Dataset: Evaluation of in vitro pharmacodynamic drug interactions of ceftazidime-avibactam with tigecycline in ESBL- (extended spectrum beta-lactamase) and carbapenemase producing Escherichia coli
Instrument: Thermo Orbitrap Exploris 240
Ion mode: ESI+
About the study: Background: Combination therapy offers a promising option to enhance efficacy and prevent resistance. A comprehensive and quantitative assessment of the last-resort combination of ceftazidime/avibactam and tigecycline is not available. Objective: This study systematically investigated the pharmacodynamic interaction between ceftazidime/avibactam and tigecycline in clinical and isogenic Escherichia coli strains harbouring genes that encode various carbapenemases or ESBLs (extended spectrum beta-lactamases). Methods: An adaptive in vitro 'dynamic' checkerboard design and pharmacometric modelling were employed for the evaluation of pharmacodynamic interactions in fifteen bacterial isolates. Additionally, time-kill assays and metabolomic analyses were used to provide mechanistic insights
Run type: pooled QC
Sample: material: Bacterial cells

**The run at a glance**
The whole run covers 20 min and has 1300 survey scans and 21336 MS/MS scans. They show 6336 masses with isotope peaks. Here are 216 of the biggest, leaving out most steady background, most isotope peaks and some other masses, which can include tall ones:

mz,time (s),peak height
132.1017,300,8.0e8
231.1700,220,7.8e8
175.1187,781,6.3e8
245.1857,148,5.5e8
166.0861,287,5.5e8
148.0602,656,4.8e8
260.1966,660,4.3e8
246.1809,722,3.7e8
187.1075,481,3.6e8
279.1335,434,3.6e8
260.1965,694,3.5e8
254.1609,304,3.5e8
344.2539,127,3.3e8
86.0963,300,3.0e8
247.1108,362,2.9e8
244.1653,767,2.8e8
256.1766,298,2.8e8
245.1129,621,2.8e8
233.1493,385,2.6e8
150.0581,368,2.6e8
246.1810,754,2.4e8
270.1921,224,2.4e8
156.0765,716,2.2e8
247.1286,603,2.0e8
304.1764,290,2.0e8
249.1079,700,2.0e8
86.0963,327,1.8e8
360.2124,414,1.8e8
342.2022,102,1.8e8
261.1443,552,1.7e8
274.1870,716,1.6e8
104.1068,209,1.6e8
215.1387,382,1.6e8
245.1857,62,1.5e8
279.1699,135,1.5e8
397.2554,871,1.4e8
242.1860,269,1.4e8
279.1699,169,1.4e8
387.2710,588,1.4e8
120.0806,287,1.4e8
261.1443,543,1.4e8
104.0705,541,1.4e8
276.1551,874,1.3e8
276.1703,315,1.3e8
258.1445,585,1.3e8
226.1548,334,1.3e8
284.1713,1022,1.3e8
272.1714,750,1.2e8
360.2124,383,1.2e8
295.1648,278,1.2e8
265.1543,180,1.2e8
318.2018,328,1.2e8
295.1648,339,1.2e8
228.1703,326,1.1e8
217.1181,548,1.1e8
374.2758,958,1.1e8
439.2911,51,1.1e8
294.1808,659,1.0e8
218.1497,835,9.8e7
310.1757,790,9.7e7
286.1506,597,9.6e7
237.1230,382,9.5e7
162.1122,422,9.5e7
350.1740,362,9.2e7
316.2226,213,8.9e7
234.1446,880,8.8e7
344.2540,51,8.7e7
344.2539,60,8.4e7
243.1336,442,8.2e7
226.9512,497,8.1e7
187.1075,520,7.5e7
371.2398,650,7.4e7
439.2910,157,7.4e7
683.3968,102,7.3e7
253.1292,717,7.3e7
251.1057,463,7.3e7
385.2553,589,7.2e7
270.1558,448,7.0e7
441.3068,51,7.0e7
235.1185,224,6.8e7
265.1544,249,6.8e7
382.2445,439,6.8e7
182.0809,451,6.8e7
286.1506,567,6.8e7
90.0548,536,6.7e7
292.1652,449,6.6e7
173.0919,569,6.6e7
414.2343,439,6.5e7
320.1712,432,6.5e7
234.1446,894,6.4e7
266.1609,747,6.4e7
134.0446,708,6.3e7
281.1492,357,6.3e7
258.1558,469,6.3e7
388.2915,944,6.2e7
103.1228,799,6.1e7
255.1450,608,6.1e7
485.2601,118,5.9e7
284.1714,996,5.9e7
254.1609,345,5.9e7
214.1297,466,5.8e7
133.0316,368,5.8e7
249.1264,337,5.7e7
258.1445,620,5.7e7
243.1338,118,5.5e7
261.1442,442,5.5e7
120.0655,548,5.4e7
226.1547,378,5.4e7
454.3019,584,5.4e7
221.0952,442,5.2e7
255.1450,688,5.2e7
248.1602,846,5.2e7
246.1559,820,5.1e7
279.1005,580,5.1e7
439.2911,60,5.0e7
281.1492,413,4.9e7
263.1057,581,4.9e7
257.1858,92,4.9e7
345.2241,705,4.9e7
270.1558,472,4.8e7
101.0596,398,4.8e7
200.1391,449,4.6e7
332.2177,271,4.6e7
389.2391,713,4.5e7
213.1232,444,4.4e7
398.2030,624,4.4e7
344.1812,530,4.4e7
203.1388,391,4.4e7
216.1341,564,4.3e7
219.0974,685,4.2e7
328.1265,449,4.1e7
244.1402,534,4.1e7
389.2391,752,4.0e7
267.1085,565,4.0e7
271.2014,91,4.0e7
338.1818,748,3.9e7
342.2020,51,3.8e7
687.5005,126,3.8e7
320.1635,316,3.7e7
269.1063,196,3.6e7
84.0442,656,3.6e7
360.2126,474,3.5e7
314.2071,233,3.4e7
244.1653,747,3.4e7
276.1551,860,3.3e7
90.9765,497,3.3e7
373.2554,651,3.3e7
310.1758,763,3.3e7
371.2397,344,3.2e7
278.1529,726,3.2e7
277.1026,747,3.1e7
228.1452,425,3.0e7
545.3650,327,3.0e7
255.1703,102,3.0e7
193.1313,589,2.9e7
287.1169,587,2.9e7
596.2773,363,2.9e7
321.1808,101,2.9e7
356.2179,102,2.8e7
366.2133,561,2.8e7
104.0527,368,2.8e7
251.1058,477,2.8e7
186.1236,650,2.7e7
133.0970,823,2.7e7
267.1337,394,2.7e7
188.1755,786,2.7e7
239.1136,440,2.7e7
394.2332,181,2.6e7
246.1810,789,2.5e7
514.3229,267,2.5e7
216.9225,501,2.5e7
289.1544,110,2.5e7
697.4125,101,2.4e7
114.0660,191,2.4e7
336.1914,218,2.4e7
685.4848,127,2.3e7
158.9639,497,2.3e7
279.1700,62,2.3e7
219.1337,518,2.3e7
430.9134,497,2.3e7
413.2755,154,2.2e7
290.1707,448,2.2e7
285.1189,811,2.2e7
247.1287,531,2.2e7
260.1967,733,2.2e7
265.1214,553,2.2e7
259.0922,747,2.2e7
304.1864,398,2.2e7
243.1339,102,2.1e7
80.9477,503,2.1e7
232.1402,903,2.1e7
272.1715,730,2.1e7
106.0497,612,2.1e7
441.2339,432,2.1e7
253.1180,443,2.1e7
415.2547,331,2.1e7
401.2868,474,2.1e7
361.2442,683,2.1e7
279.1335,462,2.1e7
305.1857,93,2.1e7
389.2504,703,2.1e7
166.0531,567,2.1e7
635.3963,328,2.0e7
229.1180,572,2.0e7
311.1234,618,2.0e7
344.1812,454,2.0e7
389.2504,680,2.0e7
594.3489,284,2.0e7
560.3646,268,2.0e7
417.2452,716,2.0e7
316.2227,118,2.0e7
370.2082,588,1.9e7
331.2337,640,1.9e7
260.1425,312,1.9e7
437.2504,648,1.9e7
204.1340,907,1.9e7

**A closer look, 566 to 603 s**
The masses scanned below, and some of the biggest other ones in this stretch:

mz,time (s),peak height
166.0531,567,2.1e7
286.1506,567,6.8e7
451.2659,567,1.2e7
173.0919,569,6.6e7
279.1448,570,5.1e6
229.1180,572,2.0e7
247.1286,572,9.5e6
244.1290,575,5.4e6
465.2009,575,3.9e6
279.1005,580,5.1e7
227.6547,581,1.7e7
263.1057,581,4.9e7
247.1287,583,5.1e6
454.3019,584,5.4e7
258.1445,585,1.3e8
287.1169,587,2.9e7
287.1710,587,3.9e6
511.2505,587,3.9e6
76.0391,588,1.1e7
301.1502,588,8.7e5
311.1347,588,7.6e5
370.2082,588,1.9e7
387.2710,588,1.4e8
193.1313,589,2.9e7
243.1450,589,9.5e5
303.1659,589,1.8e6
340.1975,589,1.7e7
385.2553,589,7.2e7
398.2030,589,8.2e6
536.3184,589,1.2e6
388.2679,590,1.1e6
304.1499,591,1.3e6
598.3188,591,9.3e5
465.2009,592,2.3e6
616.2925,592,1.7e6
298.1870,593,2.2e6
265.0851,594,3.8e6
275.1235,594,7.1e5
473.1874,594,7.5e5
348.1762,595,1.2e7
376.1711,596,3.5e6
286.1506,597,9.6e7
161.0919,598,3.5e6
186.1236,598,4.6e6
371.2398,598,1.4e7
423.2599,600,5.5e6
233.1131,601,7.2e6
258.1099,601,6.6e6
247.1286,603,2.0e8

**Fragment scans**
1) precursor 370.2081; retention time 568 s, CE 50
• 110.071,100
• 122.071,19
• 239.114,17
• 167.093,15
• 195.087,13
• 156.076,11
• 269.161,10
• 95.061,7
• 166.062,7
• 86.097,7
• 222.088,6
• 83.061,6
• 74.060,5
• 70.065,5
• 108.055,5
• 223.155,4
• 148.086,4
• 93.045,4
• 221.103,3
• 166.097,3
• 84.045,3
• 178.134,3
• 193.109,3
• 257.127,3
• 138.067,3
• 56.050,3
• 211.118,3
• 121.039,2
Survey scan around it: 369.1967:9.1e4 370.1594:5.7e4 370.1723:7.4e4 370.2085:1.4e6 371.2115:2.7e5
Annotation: [M+H]+ of C16H27N5O5; a weak lead is CCC(C)C(NC(=O)C(Cc1cnc[nH]1)NC(=O)C(N)C(C)O)C(=O)O or something close to it. Likely class: Polypeptides.
Fragment ions:
- 70.065 = C4H8N+
- 74.060 = C3H8NO+
- 83.061 = C4H7N2+
- 86.097 = C5H12N+
- 95.061 = C5H7N2+
- 108.055 = C5H6N3+
- 110.071 = C5H8N3+
- 122.071 = C6H8N3+
- 148.086 = C8H10N3+
- 156.076 = C6H10N3O2+
- 166.062 = C7H8N3O2+
- 167.093 = C7H11N4O+
- 195.087 = C8H11N4O2+
- 222.088 = C10H12N3O3+
- 223.155 = C11H19N4O+
- 239.114 = C10H15N4O3+
- 269.161 = C12H21N4O3+

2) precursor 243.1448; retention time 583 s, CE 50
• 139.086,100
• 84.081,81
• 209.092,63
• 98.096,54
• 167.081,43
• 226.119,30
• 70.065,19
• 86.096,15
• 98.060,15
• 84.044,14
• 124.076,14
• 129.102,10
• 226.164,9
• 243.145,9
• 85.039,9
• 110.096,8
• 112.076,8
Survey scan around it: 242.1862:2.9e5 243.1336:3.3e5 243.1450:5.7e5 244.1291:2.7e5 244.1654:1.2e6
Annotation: Composition C10H19N4O3+; not identified further. Likely class: Carboxylic acids and derivatives.
Candidates for C10H18N4O3 [M+H]+, with the chance of each:
- 2-amino-N-(2-oxoazepan-3-yl)butanediamide, NC(=O)CC(N)C(=O)NC1CCCCNC1=O, p=0.20
- none of these, p=0.80
Fragment ions:
- 70.065 = C4H8N+
- 84.044 = C4H6NO+
- 84.081 = C5H10N+
- 85.039 = C3H5N2O+
- 86.096 = C5H12N+
- 98.060 = C5H8NO+
- 98.096 = C6H12N+
- 110.096 = C7H12N+
- 112.076 = C6H10NO+
- 124.076 = C7H10NO+
- 129.102 = C6H13N2O+
- 139.086 = C7H11N2O+
- 167.081 = C8H11N2O2+
- 226.119 = C10H16N3O3+
- 243.145 = C10H19N4O3+ (precursor)

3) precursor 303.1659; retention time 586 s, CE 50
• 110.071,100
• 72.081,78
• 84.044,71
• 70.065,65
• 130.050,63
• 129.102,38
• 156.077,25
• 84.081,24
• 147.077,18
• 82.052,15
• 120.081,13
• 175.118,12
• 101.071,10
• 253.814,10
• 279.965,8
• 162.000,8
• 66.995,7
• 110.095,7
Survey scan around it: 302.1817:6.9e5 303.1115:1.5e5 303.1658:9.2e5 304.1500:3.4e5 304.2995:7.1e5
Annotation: C12H23N4O5+; most likely C12H22N4O5 as [M+H]+. No structure assigned.
Candidates for C12H22N4O5 [M+H]+, with the chance of each:
- Gly-Val-Gln, CC(C)C(NC(=O)CN)C(=O)NC(CCC(N)=O)C(=O)O, p=0.34
- Val-Gly-Gln, CC(C)C(N)C(=O)NCC(=O)NC(CCC(N)=O)C(=O)O, p=0.05
- none of these, p=0.61
Fragment ions:
- 70.065 = C4H8N+
- 72.081 = C4H10N+
- 84.044 = C4H6NO+
- 84.081 = C5H10N+
- 101.071 = C4H9N2O+
- 110.071 = C5H8N3+
- 120.081 = C8H10N+
- 129.102 = C6H13N2O+
- 130.050 = C5H8NO3+
- 147.077 = C5H11N2O3+
- 156.077 = C6H10N3O2+
- 175.118 = C6H15N4O2+

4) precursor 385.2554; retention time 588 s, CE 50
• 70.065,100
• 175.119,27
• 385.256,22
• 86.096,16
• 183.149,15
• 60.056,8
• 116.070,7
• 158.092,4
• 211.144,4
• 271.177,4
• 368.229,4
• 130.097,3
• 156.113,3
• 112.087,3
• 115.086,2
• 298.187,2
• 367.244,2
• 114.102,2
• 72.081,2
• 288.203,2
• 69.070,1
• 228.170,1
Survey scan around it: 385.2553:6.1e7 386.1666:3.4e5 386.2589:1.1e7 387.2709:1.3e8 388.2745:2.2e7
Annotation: C17H33N6O4+; most likely C17H32N6O4 as [M+H]+. No structure assigned. Likely class: Polypeptides.
Candidates for C17H32N6O4 [M+H]+, with the chance of each:
- prolylisoleucylarginine, CCC(C)C(NC(=O)C1CCCN1)C(=O)NC(CCCN=C(N)N)C(=O)O, p=0.34
- Pro-Leu-Arg, CC(C)CC(NC(=O)C1CCCN1)C(=O)NC(CCCN=C(N)N)C(=O)O, p=0.05
- none of these, p=0.61
Fragment ions:
- 70.065 = C4H8N+
- 86.096 = C5H12N+
- 116.070 = C5H10NO2+
- 158.092 = C6H12N3O2+
- 175.119 = C6H15N4O2+
- 183.149 = C10H19N2O+
- 211.144 = C11H19N2O2+
- 271.177 = C12H23N4O3+
- 385.256 = C17H33N6O4+ (precursor)

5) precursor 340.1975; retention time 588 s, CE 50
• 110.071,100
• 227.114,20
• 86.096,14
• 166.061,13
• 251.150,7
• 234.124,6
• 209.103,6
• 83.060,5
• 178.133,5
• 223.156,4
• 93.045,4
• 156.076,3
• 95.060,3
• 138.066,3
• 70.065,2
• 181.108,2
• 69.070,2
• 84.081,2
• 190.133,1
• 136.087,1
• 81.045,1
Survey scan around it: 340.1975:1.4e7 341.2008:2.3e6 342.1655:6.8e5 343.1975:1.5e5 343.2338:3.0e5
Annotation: Level 3: related to the [M+H]+ ion of Histidinyl-Isoleucine, CCC(C)C(NC(=O)C(N)Cc1c[nH]cn1)C(=O)O, with +C3H5NO (+71.0371 Da). That gives C15H25N5O4 ([M+H]+). Reads as an alanine-size residue added. The link is tentative.
Fragment ions:
- 70.065 = C4H8N+
- 83.060 = C4H7N2+
- 84.081 = C5H10N+
- 86.096 = C5H12N+
- 93.045 = C5H5N2+
- 95.060 = C5H7N2+
- 110.071 = C5H8N3+
- 138.066 = C6H8N3O+
- 156.076 = C6H10N3O2+
- 166.061 = C7H8N3O2+
- 178.133 = C10H16N3+
- 181.108 = C8H13N4O+
- 209.103 = C9H13N4O2+
- 223.156 = C11H19N4O+
- 227.114 = C9H15N4O3+
- 251.150 = C12H19N4O2+

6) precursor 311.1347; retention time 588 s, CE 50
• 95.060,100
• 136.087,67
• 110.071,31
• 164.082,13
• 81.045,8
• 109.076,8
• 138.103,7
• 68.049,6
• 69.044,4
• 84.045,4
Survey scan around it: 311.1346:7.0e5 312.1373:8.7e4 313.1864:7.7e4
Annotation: Tentative composition C13H19N4O5+.
Fragment ions:
- 68.049 = C4H6N+
- 69.044 = C3H5N2+
- 81.045 = C4H5N2+
- 95.060 = C5H7N2+
- 109.076 = C6H9N2+
- 110.071 = C5H8N3+
- 136.087 = C7H10N3+
- 138.103 = C7H12N3+
- 164.082 = C8H10N3O+

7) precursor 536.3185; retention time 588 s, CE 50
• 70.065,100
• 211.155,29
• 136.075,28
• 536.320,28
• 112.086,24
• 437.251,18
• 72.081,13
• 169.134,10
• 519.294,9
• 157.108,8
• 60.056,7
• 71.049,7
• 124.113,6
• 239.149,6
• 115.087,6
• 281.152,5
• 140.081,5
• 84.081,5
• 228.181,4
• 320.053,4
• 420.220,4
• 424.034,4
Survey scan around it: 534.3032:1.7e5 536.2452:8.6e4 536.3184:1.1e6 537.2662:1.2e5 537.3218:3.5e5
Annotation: C25H42N7O6+; most likely C25H41N7O6 as [M+H]+. No structure assigned. Likely class: Polypeptides.
Fragment ions:
- 70.065 = C4H8N+
- 71.049 = C4H7O+
- 72.081 = C4H10N+
- 84.081 = C5H10N+
- 112.086 = C5H10N3+
- 115.087 = C5H11N2O+
- 124.113 = C8H14N+
- 136.075 = C8H10NO+
- 140.081 = C6H10N3O+
- 157.108 = C6H13N4O+
- 169.134 = C9H17N2O+
- 211.155 = C10H19N4O+
- 228.181 = C10H22N5O+
- 239.149 = C10H23O6+
- 437.251 = C20H33N6O5+
- 519.294 = C25H39N6O6+
- 536.320 = C25H42N7O6+ (precursor)

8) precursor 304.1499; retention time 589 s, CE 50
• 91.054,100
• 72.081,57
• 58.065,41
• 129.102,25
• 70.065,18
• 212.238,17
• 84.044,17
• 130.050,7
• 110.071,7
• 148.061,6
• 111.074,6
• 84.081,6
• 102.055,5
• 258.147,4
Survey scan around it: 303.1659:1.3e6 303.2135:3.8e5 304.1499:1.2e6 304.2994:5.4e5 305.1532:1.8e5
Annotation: C12H22N3O6+; most likely C12H21N3O6 as [M+H]+. No structure assigned.
Fragment ions:
- 58.065 = C3H8N+
- 70.065 = C4H8N+
- 72.081 = C4H10N+
- 84.044 = C4H6NO+
- 84.081 = C5H10N+
- 91.054 = C7H7+
- 102.055 = C4H8NO2+
- 110.071 = C5H8N3+
- 129.102 = C6H13N2O+
- 130.050 = C5H8NO3+
- 148.061 = C5H10NO4+

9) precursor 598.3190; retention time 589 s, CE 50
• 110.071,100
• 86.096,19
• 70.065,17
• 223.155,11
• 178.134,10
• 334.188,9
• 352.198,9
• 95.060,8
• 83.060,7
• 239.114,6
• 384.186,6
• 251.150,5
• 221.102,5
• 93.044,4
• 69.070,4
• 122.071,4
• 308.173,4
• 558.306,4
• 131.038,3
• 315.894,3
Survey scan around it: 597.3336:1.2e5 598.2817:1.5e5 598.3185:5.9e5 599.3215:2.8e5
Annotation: C26H44N7O9+; most likely C26H43N7O9 as [M+H]+. No structure assigned. Likely class: Polypeptides.
Fragment ions:
- 69.070 = C5H9+
- 70.065 = C4H8N+
- 83.060 = C4H7N2+
- 86.096 = C5H12N+
- 93.044 = C5H5N2+
- 95.060 = C5H7N2+
- 110.071 = C5H8N3+
- 122.071 = C6H8N3+
- 178.134 = C10H16N3+
- 223.155 = C11H19N4O+
- 239.114 = C10H15N4O3+
- 251.150 = C12H19N4O2+
- 334.188 = C16H24N5O3+
- 352.198 = C16H26N5O4+
- 384.186 = C16H26N5O6+

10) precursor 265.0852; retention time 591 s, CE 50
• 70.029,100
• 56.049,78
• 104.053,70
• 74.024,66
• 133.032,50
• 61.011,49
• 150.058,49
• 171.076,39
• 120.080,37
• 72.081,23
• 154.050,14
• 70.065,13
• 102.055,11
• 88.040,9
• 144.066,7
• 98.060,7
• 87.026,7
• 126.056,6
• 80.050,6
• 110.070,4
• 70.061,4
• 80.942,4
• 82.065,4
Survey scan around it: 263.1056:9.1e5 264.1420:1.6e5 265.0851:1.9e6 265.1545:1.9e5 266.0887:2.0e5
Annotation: Composition C9H17N2O5S+; not identified further. Likely class: Peptidomimetics.
Fragment ions:
- 56.049 = C3H6N+
- 61.011 = C2H5S+
- 70.029 = C3H4NO+
- 70.065 = C4H8N+
- 72.081 = C4H10N+
- 74.024 = C2H4NO2+
- 80.050 = C5H6N+
- 87.026 = C4H7S+
- 88.040 = C3H6NO2+
- 98.060 = C5H8NO+
- 102.055 = C4H8NO2+
- 104.053 = C4H10NS+
- 120.080 = C8H10N+
- 126.056 = C6H8NO2+
- 133.032 = C5H9O2S+
- 144.066 = C6H10NO3+
- 150.058 = C5H12NO2S+
- 154.050 = C7H8NO3+
- 171.076 = C7H11N2O3+

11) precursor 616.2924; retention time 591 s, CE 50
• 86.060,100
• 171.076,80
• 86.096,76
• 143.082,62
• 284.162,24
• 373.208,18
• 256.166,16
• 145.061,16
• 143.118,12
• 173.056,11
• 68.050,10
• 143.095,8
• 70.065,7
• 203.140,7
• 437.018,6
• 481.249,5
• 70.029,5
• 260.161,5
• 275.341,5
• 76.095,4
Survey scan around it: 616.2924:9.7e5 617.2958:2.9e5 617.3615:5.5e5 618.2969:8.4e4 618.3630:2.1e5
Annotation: C25H42N7O11+; most likely C25H41N7O11 as [M+H]+. No structure assigned. Likely class: Carboxylic acids and derivatives.
Fragment ions:
- 68.050 = C4H6N+
- 70.029 = C3H4NO+
- 70.065 = C4H8N+
- 86.060 = C4H8NO+
- 86.096 = C5H12N+
- 143.082 = C6H11N2O2+
- 143.118 = C7H15N2O+
- 145.061 = C5H9N2O3+
- 171.076 = C7H11N2O3+
- 203.140 = C9H19N2O3+
- 256.166 = C12H22N3O3+
- 284.162 = C14H18N7+
- 373.208 = C16H29N4O6+

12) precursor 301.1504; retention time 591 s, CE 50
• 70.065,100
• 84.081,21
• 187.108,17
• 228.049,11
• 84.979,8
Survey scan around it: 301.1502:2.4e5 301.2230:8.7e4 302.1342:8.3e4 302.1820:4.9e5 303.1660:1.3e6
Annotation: C12H21N4O5+; most likely C12H20N4O5 as [M+H]+. No structure assigned.
Candidates for C12H20N4O5 [M+H]+, with the chance of each:
- CC(NC(=O)C1CCCN1C(=O)CNC(=O)CN)C(=O)O, p=0.12
- none of these, p=0.88
Fragment ions:
- 70.065 = C4H8N+
- 84.081 = C5H10N+
- 187.108 = C8H15N2O3+

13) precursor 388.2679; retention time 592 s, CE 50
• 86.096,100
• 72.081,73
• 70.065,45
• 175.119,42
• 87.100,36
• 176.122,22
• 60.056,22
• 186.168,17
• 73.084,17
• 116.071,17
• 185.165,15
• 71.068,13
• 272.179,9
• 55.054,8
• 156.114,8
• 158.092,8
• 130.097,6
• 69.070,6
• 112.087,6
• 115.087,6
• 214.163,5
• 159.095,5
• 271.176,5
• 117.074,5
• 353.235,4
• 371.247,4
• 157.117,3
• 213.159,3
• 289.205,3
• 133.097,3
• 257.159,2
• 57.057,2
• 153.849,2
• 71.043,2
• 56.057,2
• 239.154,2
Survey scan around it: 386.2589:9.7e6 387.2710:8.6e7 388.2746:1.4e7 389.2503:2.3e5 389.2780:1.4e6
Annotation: Fragments with one fitting formula: 158.092 C6H12N3O2+, 130.097 C5H12N3O+, 116.071 C5H10NO2+, 115.087 C5H11N2O+, 112.087 C5H10N3+, 86.096 C5H12N+, 72.081 C4H10N+, 70.065 C4H8N+, 69.070 C5H9+, 55.054 C4H7+. Possible markers: 86.096 (leucine or isoleucine immonium), 70.065 (proline immonium). The spectrum may be mixed.

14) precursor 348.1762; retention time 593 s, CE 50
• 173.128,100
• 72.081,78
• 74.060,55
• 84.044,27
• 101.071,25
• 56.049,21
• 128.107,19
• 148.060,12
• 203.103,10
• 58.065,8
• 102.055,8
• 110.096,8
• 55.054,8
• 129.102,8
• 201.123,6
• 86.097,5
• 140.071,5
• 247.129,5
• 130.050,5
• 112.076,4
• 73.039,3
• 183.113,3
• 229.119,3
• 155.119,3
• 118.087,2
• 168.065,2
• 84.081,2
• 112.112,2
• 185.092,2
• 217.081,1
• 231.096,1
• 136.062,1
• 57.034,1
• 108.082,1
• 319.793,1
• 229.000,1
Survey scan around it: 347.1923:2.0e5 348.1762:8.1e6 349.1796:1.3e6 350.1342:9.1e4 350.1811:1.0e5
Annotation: C14H26N3O7+; most likely C14H25N3O7 as [M+H]+. No structure assigned.
Candidates for C14H25N3O7 [M+H]+, with the chance of each:
- Thr-Val-Glu, CC(C)C(NC(=O)C(N)C(C)O)C(=O)NC(CCC(=O)O)C(=O)O, p=0.43
- none of these, p=0.57
Fragment ions:
- 55.054 = C4H7+
- 56.049 = C3H6N+
- 58.065 = C3H8N+
- 72.081 = C4H10N+
- 74.060 = C3H8NO+
- 84.044 = C4H6NO+
- 86.097 = C5H12N+
- 101.071 = C4H9N2O+
- 102.055 = C4H8NO2+
- 110.096 = C7H12N+
- 128.107 = C7H14NO+
- 129.102 = C6H13N2O+
- 130.050 = C5H8NO3+
- 140.071 = C7H10NO2+
- 148.060 = C5H10NO4+
- 173.128 = C8H17N2O2+
- 201.123 = C9H17N2O3+
- 203.103 = C8H15N2O4+
- 247.129 = C10H19N2O5+

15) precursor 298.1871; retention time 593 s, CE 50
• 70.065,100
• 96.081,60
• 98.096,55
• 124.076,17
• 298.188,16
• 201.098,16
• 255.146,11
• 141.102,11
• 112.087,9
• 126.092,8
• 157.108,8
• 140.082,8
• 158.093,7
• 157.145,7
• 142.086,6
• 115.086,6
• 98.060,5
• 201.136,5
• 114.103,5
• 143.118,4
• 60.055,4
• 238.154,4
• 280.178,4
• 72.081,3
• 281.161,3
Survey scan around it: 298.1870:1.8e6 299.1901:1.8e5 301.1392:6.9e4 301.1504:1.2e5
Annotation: Composition C13H24N5O3+; not identified further. Likely class: Carboxylic acids and derivatives.
Fragment ions:
- 70.065 = C4H8N+
- 96.081 = C6H10N+
- 98.060 = C5H8NO+
- 98.096 = C6H12N+
- 112.087 = C5H10N3+
- 114.103 = C5H12N3+
- 115.086 = C5H11N2O+
- 124.076 = C7H10NO+
- 126.092 = C7H12NO+
- 140.082 = C6H10N3O+
- 141.102 = C7H13N2O+
- 142.086 = C7H12NO2+
- 143.118 = C7H15N2O+
- 157.108 = C6H13N4O+
- 157.145 = C7H17N4+
- 158.093 = C6H12N3O2+
- 201.098 = C7H13N4O3+
- 255.146 = C11H19N4O3+
- 298.188 = C13H24N5O3+ (precursor)

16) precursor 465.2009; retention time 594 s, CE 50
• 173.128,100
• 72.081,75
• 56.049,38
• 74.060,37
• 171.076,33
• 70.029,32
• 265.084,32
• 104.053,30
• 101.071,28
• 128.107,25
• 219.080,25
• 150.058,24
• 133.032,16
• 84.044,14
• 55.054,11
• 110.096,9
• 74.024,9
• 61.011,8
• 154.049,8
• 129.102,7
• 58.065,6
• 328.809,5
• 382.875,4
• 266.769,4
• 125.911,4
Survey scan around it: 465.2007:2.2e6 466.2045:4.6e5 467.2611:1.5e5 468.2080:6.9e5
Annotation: C18H33N4O8S+; most likely C18H32N4O8S as [M+H]+. No structure assigned. Likely class: Carboxylic acids and derivatives.
Candidates for C18H32N4O8S [M+H]+, with the chance of each:
- CSCCC(NC(=O)C(CC(=O)O)NC(=O)C(NC(=O)C(N)C(C)O)C(C)C)C(=O)O (in silico), p=0.06
- CSCCC(NC(=O)CC(NC(=O)C(NC(=O)C(N)C(C)O)C(C)C)C(=O)O)C(=O)O (in silico), p=0.05
- none of these, p=0.89
Fragment ions:
- 55.054 = C4H7+
- 56.049 = C3H6N+
- 58.065 = C3H8N+
- 61.011 = C2H5S+
- 70.029 = C3H4NO+
- 72.081 = C4H10N+
- 74.024 = C2H4NO2+
- 74.060 = C3H8NO+
- 84.044 = C4H6NO+
- 101.071 = C4H9N2O+
- 104.053 = C4H10NS+
- 110.096 = C7H12N+
- 128.107 = C7H14NO+
- 129.102 = C6H13N2O+
- 133.032 = C5H9O2S+
- 150.058 = C5H12NO2S+
- 154.049 = C7H8NO3+
- 171.076 = C7H11N2O3+
- 173.128 = C8H17N2O2+

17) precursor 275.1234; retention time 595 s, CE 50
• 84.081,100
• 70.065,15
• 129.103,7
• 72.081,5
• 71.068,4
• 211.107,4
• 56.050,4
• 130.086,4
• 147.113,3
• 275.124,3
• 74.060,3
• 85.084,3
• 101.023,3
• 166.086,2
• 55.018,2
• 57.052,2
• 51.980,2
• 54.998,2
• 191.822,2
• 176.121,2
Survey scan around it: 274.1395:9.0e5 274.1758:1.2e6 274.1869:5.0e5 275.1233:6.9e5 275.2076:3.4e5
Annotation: C11H19N2O6+; most likely C11H18N2O6 as [M+H]+. No structure assigned. Likely class: Carboxylic acids and derivatives.
Candidates for C11H18N2O6 [M+H]+, with the chance of each:
- NCCCCC(NC(=O)CCC(=O)C(=O)O)C(=O)O (in silico), p=0.14
- NCCCCC(NC(=O)C(=O)CCC(=O)O)C(=O)O (in silico), p=0.06
- none of these, p=0.80
Fragment ions:
- 70.065 = C4H8N+
- 72.081 = C4H10N+
- 84.081 = C5H10N+
- 129.103 = C6H13N2O+
- 275.124 = C11H19N2O6+ (precursor)

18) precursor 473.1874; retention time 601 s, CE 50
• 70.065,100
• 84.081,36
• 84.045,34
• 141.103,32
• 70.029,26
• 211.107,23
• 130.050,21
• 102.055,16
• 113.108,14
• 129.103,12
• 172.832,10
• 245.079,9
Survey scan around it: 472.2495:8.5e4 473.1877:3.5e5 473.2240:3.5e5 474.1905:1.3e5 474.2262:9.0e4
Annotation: Candidate ion formulas, none certain: C19H29N4O10+ 0.46. Fragments with one fitting formula: 141.103 C7H13N2O+, 130.050 C5H8NO3+, 113.108 C6H13N2+, 102.055 C4H8NO2+, 84.081 C5H10N+, 84.045 C4H6NO+, 70.065 C4H8N+, 70.029 C3H4NO+. Possible markers: 84.081 (lysine or pipecolate immonium), 84.045 (glutamate or glutamine fragment), 70.065 (proline immonium). The spectrum may be mixed.

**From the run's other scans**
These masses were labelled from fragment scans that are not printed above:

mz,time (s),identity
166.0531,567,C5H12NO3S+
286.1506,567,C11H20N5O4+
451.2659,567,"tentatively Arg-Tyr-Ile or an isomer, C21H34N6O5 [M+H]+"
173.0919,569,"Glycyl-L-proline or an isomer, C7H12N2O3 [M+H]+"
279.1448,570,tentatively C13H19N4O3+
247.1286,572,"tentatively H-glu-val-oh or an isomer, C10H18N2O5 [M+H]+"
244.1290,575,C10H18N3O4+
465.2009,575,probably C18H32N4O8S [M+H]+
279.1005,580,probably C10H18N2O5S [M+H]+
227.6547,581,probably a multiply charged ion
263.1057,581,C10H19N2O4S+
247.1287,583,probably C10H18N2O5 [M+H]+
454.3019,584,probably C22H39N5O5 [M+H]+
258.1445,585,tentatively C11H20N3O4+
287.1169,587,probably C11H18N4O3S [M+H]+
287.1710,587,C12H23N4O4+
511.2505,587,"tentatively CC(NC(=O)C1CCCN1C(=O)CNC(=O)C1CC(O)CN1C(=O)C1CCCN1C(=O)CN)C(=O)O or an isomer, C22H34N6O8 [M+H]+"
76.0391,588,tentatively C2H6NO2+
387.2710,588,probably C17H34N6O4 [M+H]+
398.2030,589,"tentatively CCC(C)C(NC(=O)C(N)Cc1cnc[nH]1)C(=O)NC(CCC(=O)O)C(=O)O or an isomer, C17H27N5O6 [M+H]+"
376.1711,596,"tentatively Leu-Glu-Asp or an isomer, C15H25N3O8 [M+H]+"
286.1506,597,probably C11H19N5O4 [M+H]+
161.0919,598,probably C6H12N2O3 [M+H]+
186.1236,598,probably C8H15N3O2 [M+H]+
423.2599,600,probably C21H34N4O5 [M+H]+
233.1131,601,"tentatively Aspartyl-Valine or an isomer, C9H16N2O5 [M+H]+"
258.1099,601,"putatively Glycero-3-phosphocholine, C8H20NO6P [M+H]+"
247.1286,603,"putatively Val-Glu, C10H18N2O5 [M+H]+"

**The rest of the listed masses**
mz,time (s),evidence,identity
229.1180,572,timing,probably [M+H-H2O]+ of the molecule that gives 247.1286 (tentatively H-glu-val-oh or an isomer)
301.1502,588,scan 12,probably C12H20N4O5 [M+H]+
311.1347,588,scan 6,tentatively C13H19N4O5+
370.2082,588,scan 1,"tentatively CCC(C)C(NC(=O)C(Cc1cnc[nH]1)NC(=O)C(N)C(C)O)C(=O)O or an isomer, C16H27N5O5 [M+H]+"
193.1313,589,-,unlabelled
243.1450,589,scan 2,C10H19N4O3+
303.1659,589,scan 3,probably C12H22N4O5 [M+H]+
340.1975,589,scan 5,probably C15H25N5O4 [M+H]+
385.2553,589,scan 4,probably C17H32N6O4 [M+H]+
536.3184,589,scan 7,probably C25H41N7O6 [M+H]+
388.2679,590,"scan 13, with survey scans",probably an isotope peak of 387.2710
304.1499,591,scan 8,probably C12H21N3O6 [M+H]+
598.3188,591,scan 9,probably C26H43N7O9 [M+H]+
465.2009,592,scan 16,probably C18H32N4O8S [M+H]+
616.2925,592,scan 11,probably C25H41N7O11 [M+H]+
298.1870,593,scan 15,C13H24N5O3+
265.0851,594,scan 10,C9H17N2O5S+
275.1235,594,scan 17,probably C11H18N2O6 [M+H]+
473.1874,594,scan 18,unlabelled
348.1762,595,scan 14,probably C14H25N3O7 [M+H]+
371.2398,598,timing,probably [2M+H]+ of the molecule that gives 186.1236 (C8H15N3O2)

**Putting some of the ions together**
- At 572 s, 2 masses probably come from one molecule, tentatively H-glu-val-oh or an isomer (C10H18N2O5): 247.1286 [M+H]+ and 229.1180 [M+H-H2O]+.
- At 598 s, 2 masses probably come from one molecule, C8H15N3O2: 186.1236 [M+H]+ and 371.2398 [2M+H]+.